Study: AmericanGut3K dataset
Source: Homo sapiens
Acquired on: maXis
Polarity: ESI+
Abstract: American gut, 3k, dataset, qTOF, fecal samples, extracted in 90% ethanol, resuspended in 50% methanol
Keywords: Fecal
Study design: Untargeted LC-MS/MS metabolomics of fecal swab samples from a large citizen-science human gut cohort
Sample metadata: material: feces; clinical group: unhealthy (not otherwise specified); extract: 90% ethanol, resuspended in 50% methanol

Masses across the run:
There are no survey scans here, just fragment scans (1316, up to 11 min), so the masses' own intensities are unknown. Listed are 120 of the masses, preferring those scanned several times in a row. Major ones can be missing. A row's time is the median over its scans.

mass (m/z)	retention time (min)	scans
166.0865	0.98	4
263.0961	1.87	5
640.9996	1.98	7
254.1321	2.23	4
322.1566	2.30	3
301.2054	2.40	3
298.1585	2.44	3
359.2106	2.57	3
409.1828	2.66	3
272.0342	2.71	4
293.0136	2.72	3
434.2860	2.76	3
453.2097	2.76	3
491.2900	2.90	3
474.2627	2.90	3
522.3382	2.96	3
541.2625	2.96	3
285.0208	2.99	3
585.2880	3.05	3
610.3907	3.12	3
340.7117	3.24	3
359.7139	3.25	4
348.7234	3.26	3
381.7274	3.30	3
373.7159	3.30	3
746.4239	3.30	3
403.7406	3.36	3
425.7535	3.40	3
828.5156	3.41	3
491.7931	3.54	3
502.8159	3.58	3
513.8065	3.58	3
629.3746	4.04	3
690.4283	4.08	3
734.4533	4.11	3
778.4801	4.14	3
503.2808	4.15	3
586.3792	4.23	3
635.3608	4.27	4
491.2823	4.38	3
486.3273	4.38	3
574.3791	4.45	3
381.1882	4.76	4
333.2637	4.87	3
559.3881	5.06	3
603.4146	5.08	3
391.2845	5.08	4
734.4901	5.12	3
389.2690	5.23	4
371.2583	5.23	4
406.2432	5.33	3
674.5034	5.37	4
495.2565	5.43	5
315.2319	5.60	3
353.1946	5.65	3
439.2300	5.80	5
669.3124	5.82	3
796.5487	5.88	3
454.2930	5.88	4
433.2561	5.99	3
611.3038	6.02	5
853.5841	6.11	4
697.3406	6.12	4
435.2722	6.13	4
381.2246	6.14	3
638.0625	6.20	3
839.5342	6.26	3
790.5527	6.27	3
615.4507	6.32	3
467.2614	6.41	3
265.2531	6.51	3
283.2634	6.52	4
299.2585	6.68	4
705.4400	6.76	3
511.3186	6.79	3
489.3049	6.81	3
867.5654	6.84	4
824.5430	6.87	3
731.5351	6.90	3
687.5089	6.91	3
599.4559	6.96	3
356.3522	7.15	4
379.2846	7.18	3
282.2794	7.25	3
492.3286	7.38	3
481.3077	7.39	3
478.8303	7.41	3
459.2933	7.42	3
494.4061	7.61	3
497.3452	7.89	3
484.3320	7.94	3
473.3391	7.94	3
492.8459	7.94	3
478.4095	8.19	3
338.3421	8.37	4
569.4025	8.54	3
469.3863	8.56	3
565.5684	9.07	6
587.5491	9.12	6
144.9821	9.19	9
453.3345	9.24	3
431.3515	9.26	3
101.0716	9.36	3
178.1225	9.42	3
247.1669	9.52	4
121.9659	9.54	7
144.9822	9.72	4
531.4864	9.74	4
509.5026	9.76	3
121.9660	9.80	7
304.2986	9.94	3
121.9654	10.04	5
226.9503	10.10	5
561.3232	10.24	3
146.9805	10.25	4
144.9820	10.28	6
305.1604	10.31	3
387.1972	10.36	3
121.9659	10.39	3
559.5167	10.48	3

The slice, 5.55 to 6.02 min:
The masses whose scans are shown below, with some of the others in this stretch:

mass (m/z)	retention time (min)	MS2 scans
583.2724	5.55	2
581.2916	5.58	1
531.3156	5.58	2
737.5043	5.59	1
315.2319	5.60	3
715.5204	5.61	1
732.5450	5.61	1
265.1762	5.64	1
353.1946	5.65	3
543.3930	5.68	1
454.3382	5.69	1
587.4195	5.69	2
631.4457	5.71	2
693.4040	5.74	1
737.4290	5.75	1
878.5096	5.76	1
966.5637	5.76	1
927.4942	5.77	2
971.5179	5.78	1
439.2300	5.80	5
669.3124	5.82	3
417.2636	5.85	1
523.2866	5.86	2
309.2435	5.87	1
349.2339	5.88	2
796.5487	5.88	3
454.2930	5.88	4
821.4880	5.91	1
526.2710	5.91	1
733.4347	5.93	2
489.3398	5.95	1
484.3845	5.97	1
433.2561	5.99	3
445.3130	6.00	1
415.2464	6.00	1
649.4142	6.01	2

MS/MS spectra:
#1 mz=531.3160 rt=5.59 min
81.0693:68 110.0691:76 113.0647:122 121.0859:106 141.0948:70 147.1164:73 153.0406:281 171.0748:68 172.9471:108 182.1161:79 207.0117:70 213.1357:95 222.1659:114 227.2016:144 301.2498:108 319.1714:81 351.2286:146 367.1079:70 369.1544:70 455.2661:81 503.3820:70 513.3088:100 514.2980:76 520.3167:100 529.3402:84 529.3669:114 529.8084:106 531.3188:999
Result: Small ions: 147.1164 C11H15+, 121.0859 C5H13O3+, 81.0693 C6H9+.

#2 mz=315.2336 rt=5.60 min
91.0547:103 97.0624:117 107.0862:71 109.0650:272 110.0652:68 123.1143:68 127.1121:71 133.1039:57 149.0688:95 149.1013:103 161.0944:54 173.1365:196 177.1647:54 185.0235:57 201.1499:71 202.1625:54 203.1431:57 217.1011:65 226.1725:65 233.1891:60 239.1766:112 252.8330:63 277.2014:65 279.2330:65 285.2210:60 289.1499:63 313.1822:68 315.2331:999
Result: Ion formula C21H31O2+; adduct and structure open. A better scan would help confirm this.

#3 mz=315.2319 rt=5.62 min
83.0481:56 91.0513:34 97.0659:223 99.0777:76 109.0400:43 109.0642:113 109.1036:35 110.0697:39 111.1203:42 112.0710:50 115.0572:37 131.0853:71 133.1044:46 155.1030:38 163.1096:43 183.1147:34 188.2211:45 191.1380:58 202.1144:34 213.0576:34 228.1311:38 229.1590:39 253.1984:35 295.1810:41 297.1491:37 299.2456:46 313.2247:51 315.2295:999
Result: Ion formula C21H31O2+; adduct and structure open.

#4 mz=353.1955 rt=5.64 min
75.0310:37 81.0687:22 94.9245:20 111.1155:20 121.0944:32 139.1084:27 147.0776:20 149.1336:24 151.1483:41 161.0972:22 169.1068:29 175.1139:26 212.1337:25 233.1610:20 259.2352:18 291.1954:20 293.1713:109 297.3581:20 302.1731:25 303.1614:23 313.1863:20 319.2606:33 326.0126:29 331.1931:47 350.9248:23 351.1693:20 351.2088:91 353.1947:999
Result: Ion formula C17H30NaO6+; adduct and structure open. A better scan would help confirm this.

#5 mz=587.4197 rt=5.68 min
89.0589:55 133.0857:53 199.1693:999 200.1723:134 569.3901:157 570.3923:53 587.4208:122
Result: Small ions: 89.0589 C4H9O2+. Formula candidates: C33H55N4O5+ 0.14.

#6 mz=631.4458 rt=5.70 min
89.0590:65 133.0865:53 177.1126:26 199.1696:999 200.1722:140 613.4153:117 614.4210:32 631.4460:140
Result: Small ions: 133.0865 C6H13O3+, 89.0590 C4H9O2+. Formula candidates: C40H59N2O4+ 0.15.

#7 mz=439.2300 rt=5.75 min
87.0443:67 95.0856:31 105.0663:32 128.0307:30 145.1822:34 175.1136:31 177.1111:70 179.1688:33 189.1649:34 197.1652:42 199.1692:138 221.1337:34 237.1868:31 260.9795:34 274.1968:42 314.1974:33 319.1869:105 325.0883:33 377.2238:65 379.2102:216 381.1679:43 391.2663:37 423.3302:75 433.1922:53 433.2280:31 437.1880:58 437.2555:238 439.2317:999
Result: Losses from the precursor: C2H4O2 to 379.2102. Best ion formula, uncertain: C21H36NaO8+.

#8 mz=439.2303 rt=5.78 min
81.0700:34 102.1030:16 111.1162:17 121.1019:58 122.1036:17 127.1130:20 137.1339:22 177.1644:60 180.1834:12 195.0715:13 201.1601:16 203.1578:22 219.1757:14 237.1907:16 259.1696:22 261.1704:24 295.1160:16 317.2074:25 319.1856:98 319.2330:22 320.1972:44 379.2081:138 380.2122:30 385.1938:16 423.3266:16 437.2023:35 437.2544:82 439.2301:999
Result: Losses from the precursor: C2H4O2 to 379.2081. Best ion formula, uncertain: C21H36NaO8+. Confidence 0.81.

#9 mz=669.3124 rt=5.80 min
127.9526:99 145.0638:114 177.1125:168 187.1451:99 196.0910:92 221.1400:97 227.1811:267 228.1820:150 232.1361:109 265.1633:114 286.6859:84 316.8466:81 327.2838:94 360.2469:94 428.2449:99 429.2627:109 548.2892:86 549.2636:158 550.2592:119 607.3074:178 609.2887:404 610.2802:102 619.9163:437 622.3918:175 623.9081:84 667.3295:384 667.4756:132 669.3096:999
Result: Losses from the precursor: C2H4O2 to 609.2887. Best ion formula, uncertain: C31H50NaO14+. A better scan would help confirm this.

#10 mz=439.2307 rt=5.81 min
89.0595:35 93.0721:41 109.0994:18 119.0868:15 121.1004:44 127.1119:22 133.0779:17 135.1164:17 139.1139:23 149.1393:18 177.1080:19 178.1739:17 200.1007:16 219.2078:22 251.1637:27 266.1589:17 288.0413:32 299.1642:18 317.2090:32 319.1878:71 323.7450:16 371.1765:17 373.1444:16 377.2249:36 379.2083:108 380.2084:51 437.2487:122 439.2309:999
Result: Losses from the precursor: C2H4O2 to 379.2083. Peaks explained: 121.1004 C9H13+, 89.0595 C4H9O2+. Best ion formula, uncertain: C21H36NaO8+.

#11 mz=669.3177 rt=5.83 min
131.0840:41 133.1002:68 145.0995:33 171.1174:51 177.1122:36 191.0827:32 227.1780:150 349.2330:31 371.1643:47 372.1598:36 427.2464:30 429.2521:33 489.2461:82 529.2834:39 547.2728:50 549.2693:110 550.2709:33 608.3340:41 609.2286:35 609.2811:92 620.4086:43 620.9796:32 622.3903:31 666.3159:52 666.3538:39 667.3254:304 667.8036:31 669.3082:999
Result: Small ions: 171.1174 C13H15+, 133.1002 C10H13+.

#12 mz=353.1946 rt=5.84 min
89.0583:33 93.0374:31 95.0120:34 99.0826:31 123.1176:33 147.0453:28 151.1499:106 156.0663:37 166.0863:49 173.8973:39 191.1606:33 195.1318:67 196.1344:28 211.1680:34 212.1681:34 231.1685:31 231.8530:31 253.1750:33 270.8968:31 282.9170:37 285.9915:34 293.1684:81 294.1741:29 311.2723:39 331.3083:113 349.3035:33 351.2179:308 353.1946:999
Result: Best ion formula, uncertain: C17H30NaO6+. A better scan would help confirm this.

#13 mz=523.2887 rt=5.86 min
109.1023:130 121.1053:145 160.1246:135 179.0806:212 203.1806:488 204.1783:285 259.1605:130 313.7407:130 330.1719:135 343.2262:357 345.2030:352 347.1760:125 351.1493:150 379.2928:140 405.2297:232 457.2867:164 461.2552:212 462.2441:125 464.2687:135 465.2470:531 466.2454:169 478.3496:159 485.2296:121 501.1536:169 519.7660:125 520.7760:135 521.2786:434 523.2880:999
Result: Losses from the precursor: C6H12O6 to 343.2262. Best ion formula, uncertain: C26H44NaO9+. A better scan would help confirm this. Some main peaks are unassigned, so the spectrum may be mixed.

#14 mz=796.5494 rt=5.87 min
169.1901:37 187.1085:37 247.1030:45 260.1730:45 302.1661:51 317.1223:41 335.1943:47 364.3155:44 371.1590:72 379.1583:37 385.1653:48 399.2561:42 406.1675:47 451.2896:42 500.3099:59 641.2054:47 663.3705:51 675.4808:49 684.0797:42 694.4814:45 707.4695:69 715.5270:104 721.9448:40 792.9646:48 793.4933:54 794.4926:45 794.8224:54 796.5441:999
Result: Best ion formula, uncertain: C42H80NNaO9P+. This ion alone may not settle the call.

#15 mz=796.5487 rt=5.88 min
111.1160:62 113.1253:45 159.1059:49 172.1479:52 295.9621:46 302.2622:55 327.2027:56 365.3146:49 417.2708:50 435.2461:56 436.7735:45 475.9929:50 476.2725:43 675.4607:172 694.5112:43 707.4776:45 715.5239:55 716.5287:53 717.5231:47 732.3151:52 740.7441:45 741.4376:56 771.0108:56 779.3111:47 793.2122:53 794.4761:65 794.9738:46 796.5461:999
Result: Best ion formula, uncertain: C42H80NNaO9P+. This ion alone may not settle the call.

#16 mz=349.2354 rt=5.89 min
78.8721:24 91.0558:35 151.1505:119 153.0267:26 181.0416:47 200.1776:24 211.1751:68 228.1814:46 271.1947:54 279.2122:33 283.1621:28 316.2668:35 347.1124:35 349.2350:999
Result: Best ion formula, uncertain: C21H33O4+. A better scan would help confirm this.

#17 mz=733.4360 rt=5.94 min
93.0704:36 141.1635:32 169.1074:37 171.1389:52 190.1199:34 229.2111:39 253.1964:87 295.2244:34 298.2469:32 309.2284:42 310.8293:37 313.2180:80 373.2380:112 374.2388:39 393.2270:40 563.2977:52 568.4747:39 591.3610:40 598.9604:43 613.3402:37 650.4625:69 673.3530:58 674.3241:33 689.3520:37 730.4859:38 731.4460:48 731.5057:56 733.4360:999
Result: Small ions: 169.1074 C7H13N4O+, 141.1635 C10H21+, 93.0704 C7H9+.

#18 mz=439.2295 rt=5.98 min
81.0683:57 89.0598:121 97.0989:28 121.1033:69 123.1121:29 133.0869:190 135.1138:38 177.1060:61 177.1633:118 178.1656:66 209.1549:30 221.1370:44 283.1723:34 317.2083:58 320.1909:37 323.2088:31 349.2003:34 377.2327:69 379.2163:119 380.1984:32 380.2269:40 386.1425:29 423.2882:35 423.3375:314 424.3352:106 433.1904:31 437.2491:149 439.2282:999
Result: Best ion formula, uncertain: C21H36NaO8+. A better scan would help confirm this.

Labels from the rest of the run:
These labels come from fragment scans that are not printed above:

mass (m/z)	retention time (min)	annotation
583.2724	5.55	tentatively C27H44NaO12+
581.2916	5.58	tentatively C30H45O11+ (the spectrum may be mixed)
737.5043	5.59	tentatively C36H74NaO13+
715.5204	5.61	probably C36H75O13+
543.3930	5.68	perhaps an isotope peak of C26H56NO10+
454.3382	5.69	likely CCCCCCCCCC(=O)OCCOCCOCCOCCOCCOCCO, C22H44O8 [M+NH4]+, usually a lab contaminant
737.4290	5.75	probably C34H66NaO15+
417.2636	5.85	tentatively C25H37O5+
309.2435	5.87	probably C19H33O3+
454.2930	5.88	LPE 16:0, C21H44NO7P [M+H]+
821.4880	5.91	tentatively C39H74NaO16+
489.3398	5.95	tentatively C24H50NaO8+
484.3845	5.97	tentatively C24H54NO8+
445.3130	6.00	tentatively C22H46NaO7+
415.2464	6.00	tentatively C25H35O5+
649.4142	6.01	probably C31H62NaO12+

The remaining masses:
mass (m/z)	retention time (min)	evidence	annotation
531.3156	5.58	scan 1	unknown
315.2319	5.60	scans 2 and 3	probably C21H31O2+
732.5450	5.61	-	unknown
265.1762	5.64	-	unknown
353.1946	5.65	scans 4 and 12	probably C17H30NaO6+
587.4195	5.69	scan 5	unknown
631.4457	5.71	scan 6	unknown
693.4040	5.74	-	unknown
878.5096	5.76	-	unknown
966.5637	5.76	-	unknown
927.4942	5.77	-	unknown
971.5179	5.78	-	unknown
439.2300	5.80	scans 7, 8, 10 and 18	tentatively C21H36NaO8+
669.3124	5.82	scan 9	tentatively C31H50NaO14+
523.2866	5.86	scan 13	tentatively C26H44NaO9+ (the spectrum may be mixed)
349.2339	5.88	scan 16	tentatively C21H33O4+
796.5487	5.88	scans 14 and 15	tentatively C42H80NNaO9P+
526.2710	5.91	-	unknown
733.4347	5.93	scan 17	unknown
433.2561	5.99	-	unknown